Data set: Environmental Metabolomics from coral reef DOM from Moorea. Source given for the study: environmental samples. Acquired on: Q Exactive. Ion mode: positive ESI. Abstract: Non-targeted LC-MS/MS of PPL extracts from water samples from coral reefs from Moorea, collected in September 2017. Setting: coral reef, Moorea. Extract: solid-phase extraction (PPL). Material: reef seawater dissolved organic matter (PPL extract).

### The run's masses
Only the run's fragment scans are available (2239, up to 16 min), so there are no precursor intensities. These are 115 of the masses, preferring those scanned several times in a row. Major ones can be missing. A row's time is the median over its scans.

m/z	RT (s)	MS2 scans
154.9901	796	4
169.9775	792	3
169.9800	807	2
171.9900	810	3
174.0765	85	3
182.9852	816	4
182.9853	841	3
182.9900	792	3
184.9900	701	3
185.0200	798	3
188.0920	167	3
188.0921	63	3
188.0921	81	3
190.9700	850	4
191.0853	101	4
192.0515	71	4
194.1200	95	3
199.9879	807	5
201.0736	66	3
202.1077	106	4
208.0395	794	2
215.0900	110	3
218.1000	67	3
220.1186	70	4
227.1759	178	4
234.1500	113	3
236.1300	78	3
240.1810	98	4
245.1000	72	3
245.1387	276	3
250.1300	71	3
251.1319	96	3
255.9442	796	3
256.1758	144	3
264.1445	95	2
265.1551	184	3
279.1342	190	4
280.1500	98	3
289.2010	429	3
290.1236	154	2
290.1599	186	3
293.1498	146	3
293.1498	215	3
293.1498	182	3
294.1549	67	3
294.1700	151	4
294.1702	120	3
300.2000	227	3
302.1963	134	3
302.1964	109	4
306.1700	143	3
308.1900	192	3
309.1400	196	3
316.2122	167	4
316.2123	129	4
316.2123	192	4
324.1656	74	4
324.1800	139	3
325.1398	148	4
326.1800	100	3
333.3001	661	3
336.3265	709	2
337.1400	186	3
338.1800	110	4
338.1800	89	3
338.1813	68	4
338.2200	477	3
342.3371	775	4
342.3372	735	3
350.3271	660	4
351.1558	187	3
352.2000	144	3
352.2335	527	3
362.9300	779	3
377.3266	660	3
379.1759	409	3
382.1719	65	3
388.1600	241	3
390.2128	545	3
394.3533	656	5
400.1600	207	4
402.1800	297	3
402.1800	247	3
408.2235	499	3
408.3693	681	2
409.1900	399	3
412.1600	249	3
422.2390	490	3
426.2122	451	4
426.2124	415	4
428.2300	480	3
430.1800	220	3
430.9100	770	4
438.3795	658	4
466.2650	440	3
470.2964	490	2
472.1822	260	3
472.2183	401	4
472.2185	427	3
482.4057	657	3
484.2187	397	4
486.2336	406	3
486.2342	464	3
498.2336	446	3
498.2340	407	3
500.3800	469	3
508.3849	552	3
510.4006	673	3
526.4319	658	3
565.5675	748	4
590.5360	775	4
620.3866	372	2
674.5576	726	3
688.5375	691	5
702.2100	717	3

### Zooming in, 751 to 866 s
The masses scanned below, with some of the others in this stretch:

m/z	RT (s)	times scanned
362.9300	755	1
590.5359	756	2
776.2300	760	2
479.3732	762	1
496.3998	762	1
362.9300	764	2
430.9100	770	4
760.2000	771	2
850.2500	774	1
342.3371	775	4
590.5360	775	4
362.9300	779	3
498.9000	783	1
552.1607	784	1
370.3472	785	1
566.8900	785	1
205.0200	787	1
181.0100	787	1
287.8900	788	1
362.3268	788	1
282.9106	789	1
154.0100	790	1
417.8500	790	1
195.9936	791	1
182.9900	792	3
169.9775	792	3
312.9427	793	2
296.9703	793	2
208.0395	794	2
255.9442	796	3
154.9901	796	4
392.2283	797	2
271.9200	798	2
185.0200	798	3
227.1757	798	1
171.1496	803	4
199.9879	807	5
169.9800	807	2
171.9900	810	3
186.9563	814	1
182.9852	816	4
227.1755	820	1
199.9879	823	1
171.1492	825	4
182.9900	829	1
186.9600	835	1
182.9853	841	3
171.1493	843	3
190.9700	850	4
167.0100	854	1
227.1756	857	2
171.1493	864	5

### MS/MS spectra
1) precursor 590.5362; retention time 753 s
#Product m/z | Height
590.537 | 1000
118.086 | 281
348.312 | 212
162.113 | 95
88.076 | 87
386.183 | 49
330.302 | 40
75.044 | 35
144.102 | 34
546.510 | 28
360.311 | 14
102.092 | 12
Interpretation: The ion is best explained as C34H72NO6+.
Peak assignments:
- 75.044 = C3H7O2+
- 162.113 = C7H16NO3+
- 348.312 = C19H42NO4+
- 360.311 = C20H42NO4+
- 546.510 = C32H68NO5+ loss of C2H4O
- 590.537 = precursor

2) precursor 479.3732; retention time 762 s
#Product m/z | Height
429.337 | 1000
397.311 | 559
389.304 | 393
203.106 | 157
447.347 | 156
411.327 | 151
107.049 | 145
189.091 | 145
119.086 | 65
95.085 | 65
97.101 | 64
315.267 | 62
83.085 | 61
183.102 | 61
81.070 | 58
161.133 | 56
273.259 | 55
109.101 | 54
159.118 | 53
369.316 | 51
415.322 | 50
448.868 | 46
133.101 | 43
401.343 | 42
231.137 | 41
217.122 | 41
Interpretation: Likely formula C29H50O5 ([M+H]+, ion C29H51O5+).
Peak assignments:
- 81.070 = C6H9+
- 83.085 = C6H11+
- 95.085 = C7H11+
- 97.101 = C7H13+
- 107.049 = C7H7O+
- 109.101 = C8H13+
- 119.086 = C9H11+
- 133.101 = C10H13+
- 159.118 = C12H15+
- 161.133 = C12H17+
- 183.102 = C10H15O3+
- 189.091 = C12H13O2+
- 203.106 = C13H15O2+
- 217.122 = C14H17O2+
- 231.137 = C15H19O2+
- 369.316 = C26H41O+
- 389.304 = C25H41O3+ loss of C4H10O2
- 397.311 = C27H41O2+
- 401.343 = C27H45O2+ loss of C2H6O3
- 411.327 = C28H43O2+
- 415.322 = C27H43O3+
- 429.337 = C28H45O3+
- 447.347 = C28H47O4+ loss of CH4O

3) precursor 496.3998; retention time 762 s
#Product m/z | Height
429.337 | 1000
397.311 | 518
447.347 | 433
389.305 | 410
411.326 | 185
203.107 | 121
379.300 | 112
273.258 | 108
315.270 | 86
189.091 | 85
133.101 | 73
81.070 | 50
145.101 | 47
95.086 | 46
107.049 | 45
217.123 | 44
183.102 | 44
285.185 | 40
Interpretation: Comes out with scan 2, and the two masses fit one molecule, C29H50O5, as [M+H]+ there and [M+NH4]+ here. So this ion is probably C29H54NO5+.
Peak assignments:
- 81.070 = C6H9+
- 95.086 = C7H11+
- 107.049 = C7H7O+
- 133.101 = C10H13+
- 145.101 = C11H13+
- 183.102 = C10H15O3+
- 189.091 = C12H13O2+
- 203.107 = C13H15O2+
- 217.123 = C14H17O2+
- 273.258 = C20H33+
- 379.300 = C27H39O+
- 397.311 = C27H41O2+
- 411.326 = C28H43O2+
- 429.337 = C28H45O3+
- 447.347 = C28H47O4+

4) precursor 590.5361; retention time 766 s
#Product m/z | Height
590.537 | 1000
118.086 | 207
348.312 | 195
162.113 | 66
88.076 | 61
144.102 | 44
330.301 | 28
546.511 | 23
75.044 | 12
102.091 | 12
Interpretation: Precursor ion composition C34H72NO6+; no structure assigned.
Peak assignments:
- 75.044 = C3H7O2+
- 162.113 = C7H16NO3+
- 330.301 = C19H40NO3+
- 348.312 = C19H42NO4+
- 546.511 = C32H68NO5+ loss of C2H4O
- 590.537 = precursor

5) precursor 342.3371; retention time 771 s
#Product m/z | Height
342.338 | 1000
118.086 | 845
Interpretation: Composition C21H44NO2+; not identified further.
Peak assignments:
- 118.086 = C5H12NO2+
- 342.338 = precursor

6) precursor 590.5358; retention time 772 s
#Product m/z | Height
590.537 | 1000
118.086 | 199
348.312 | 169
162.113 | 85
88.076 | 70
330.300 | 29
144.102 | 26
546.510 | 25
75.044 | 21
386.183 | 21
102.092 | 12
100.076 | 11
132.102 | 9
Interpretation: Level 4: C34H72NO6+.
Peak assignments:
- 75.044 = C3H7O2+
- 162.113 = C7H16NO3+
- 330.300 = C19H40NO3+
- 348.312 = C19H42NO4+
- 546.510 = C32H68NO5+ loss of C2H4O
- 590.537 = precursor

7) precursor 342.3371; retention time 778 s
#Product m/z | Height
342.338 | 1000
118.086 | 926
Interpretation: Composition C21H44NO2+; not identified further.
Peak assignments:
- 118.086 = C5H12NO2+
- 342.338 = precursor

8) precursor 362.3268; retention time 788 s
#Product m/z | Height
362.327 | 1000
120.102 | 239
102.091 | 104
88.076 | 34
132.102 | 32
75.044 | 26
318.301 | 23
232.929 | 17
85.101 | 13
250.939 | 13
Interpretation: Composition C20H44NO4+; not identified further. Class: Organonitrogen compounds.
Peak assignments:
- 75.044 = C3H7O2+
- 85.101 = C6H13+
- 88.076 = C4H10NO+
- 102.091 = C5H12NO+
- 120.102 = C5H14NO2+
- 132.102 = C6H14NO2+
- 318.301 = C18H40NO3+ loss of C2H4O
- 362.327 = precursor

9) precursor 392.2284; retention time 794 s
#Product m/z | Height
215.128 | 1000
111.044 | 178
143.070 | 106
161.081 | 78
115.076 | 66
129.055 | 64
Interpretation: Likely formula C18H30O8 ([M+NH4]+, ion C18H34NO8+).
Chance of each structure for C18H30O8 [M+NH4]+:
- COC(=O)CCCCC(=O)OCCCCOC(=O)CCCCC(=O)OC: 16%
- none of these: 84%
Peak assignments:
- 111.044 = C6H7O2+
- 115.076 = C6H11O2+
- 129.055 = C6H9O3+
- 143.070 = C7H11O3+
- 161.081 = C7H13O4+
- 215.128 = C11H19O4+ loss of C7H15NO4

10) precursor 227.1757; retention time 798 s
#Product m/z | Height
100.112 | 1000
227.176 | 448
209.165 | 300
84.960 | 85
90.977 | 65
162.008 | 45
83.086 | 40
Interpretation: Composition C12H23N2O2+; not identified further.
Peak assignments:
- 83.086 = C6H11+ loss of C6H12N2O2
- 100.112 = C6H14N+ loss of C6H9NO2
- 209.165 = C12H21N2O+ loss of H2O
- 227.176 = precursor

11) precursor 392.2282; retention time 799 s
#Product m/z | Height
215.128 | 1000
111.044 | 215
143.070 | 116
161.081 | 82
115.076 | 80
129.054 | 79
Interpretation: Likely formula C18H30O8 ([M+NH4]+, ion C18H34NO8+).
Chance of each structure for C18H30O8 [M+NH4]+:
- COC(=O)CCCCC(=O)OCCCCOC(=O)CCCCC(=O)OC: 16%
- none of these: 84%
Peak assignments:
- 111.044 = C6H7O2+
- 115.076 = C6H11O2+
- 129.054 = C6H9O3+
- 143.070 = C7H11O3+
- 161.081 = C7H13O4+
- 215.128 = C11H19O4+ loss of C7H15NO4

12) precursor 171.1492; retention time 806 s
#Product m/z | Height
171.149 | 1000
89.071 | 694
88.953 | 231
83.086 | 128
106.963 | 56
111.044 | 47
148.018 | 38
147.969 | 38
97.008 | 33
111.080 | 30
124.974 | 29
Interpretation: Likely formula C9H18N2O ([M+H]+, ion C9H19N2O+).
Peak assignments:
- 83.086 = C6H11+ loss of C3H8N2O
- 89.071 = C3H9N2O+ loss of C6H10
- 111.080 = C7H11O+ loss of C2H8N2
- 171.149 = precursor

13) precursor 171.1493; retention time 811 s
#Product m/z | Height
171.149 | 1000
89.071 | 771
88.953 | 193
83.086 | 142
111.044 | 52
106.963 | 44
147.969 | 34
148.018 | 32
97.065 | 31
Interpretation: Likely formula C9H18N2O ([M+H]+, ion C9H19N2O+).
Peak assignments:
- 83.086 = C6H11+ loss of C3H8N2O
- 89.071 = C3H9N2O+ loss of C6H10
- 97.065 = C6H9O+ loss of C3H10N2
- 171.149 = precursor

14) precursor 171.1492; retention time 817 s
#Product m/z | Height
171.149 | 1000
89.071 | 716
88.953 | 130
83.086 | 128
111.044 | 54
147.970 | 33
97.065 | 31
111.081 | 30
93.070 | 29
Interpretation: Likely formula C9H18N2O ([M+H]+, ion C9H19N2O+).
Peak assignments:
- 83.086 = C6H11+ loss of C3H8N2O
- 89.071 = C3H9N2O+ loss of C6H10
- 93.070 = C7H9+
- 97.065 = C6H9O+ loss of C3H10N2
- 111.081 = C7H11O+ loss of C2H8N2
- 171.149 = precursor

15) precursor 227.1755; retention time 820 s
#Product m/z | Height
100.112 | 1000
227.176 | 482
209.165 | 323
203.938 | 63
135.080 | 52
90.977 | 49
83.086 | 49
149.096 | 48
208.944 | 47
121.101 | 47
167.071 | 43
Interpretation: Composition C12H23N2O2+; not identified further.
Peak assignments:
- 83.086 = C6H11+ loss of C6H12N2O2
- 100.112 = C6H14N+ loss of C6H9NO2
- 121.101 = C9H13+ loss of C3H10N2O2
- 135.080 = C9H11O+
- 149.096 = C10H13O+
- 209.165 = C12H21N2O+ loss of H2O
- 227.176 = precursor

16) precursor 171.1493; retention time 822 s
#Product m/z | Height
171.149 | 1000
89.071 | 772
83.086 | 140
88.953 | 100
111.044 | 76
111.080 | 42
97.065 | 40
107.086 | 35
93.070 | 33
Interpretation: Likely formula C9H18N2O ([M+H]+, ion C9H19N2O+).
Peak assignments:
- 83.086 = C6H11+ loss of C3H8N2O
- 89.071 = C3H9N2O+ loss of C6H10
- 93.070 = C7H9+
- 97.065 = C6H9O+ loss of C3H10N2
- 107.086 = C8H11+
- 111.080 = C7H11O+ loss of C2H8N2
- 171.149 = precursor

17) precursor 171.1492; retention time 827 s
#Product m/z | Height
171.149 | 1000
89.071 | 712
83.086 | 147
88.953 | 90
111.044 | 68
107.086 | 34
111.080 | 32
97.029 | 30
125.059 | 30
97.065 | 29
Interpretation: Likely formula C9H18N2O ([M+H]+, ion C9H19N2O+).
Peak assignments:
- 83.086 = C6H11+ loss of C3H8N2O
- 89.071 = C3H9N2O+ loss of C6H10
- 97.065 = C6H9O+ loss of C3H10N2
- 107.086 = C8H11+
- 111.080 = C7H11O+ loss of C2H8N2
- 171.149 = precursor

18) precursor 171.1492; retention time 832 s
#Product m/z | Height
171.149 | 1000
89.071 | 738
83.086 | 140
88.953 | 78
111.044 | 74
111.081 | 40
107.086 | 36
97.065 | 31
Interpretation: Likely formula C9H18N2O ([M+H]+, ion C9H19N2O+).
Peak assignments:
- 83.086 = C6H11+ loss of C3H8N2O
- 89.071 = C3H9N2O+ loss of C6H10
- 97.065 = C6H9O+ loss of C3H10N2
- 107.086 = C8H11+
- 111.081 = C7H11O+ loss of C2H8N2
- 171.149 = precursor

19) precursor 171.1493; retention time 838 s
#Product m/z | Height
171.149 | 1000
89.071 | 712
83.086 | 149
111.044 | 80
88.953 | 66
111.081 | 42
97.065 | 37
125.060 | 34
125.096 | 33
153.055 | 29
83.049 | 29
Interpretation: Likely formula C9H18N2O ([M+H]+, ion C9H19N2O+).
Peak assignments:
- 83.049 = C5H7O+ loss of C4H12N2
- 83.086 = C6H11+ loss of C3H8N2O
- 89.071 = C3H9N2O+ loss of C6H10
- 97.065 = C6H9O+ loss of C3H10N2
- 111.081 = C7H11O+ loss of C2H8N2
- 125.096 = C8H13O+ loss of CH6N2
- 171.149 = precursor

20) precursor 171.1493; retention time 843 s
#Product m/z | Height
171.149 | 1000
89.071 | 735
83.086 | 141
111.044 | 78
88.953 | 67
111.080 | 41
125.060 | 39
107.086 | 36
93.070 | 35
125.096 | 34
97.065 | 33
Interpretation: Likely formula C9H18N2O ([M+H]+, ion C9H19N2O+).
Peak assignments:
- 83.086 = C6H11+ loss of C3H8N2O
- 89.071 = C3H9N2O+ loss of C6H10
- 93.070 = C7H9+
- 97.065 = C6H9O+ loss of C3H10N2
- 107.086 = C8H11+
- 111.080 = C7H11O+ loss of C2H8N2
- 125.096 = C8H13O+ loss of CH6N2
- 171.149 = precursor

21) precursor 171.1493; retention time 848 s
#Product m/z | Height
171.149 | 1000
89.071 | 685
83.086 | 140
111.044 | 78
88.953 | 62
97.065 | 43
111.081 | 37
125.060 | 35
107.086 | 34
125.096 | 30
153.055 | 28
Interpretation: Likely formula C9H18N2O ([M+H]+, ion C9H19N2O+).
Peak assignments:
- 83.086 = C6H11+ loss of C3H8N2O
- 89.071 = C3H9N2O+ loss of C6H10
- 97.065 = C6H9O+ loss of C3H10N2
- 107.086 = C8H11+
- 111.081 = C7H11O+ loss of C2H8N2
- 125.096 = C8H13O+ loss of CH6N2
- 171.149 = precursor

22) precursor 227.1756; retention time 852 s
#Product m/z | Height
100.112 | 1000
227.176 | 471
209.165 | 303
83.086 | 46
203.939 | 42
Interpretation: Composition C12H23N2O2+; not identified further.
Peak assignments:
- 83.086 = C6H11+ loss of C6H12N2O2
- 100.112 = C6H14N+ loss of C6H9NO2
- 209.165 = C12H21N2O+ loss of H2O
- 227.176 = precursor

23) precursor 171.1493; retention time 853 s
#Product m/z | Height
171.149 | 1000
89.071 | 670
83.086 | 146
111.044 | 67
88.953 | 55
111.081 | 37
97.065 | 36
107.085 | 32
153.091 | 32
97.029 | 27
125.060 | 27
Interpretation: Likely formula C9H18N2O ([M+H]+, ion C9H19N2O+).
Peak assignments:
- 83.086 = C6H11+ loss of C3H8N2O
- 89.071 = C3H9N2O+ loss of C6H10
- 97.065 = C6H9O+ loss of C3H10N2
- 107.085 = C8H11+
- 111.081 = C7H11O+ loss of C2H8N2
- 171.149 = precursor

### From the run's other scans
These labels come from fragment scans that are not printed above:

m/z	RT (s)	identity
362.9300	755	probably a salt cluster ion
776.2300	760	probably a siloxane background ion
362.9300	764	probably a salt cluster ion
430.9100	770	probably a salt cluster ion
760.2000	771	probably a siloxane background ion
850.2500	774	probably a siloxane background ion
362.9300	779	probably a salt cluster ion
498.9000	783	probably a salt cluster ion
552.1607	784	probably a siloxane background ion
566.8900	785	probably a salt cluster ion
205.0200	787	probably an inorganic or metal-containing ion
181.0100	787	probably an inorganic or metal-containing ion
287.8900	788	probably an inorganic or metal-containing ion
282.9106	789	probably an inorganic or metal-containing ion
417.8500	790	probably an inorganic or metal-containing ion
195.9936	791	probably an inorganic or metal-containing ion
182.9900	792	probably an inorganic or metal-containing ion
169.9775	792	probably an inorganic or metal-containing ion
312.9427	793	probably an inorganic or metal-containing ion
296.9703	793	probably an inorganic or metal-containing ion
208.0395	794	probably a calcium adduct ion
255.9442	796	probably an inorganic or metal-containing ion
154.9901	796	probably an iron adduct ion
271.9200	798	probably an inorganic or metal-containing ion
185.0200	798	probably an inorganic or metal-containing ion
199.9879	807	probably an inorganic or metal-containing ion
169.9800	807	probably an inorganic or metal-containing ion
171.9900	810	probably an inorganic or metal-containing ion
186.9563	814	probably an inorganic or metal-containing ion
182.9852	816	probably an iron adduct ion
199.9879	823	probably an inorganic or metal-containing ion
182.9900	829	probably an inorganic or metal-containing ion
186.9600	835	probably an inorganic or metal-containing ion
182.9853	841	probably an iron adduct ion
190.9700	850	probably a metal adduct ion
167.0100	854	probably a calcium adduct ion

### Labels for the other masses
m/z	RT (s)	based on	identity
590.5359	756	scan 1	C34H72NO6+
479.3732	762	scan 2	probably C29H50O5 [M+H]+
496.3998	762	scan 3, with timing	probably [M+NH4]+ of the molecule that gives 479.3732 (C29H50O5)
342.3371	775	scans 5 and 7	C21H44NO2+
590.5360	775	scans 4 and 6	C34H72NO6+
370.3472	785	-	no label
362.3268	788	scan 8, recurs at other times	C20H44NO4+ (perhaps background, or a peak's tail)
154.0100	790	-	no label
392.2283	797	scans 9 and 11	probably C18H30O8 [M+NH4]+
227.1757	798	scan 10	C12H23N2O2+
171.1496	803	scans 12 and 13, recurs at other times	probably C9H18N2O [M+H]+ (perhaps background, or a peak's tail)
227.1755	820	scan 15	C12H23N2O2+
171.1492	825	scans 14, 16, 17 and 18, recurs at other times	probably C9H18N2O [M+H]+ (perhaps background, or a peak's tail)
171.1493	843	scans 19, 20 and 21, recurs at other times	probably C9H18N2O [M+H]+ (perhaps background, or a peak's tail)
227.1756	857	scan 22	C12H23N2O2+
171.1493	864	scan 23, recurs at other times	probably C9H18N2O [M+H]+ (perhaps background, or a peak's tail)

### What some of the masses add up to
- At 762 s, 2 masses probably come from one molecule, C29H50O5: 479.3732 [M+H]+ and 496.3998 [M+NH4]+.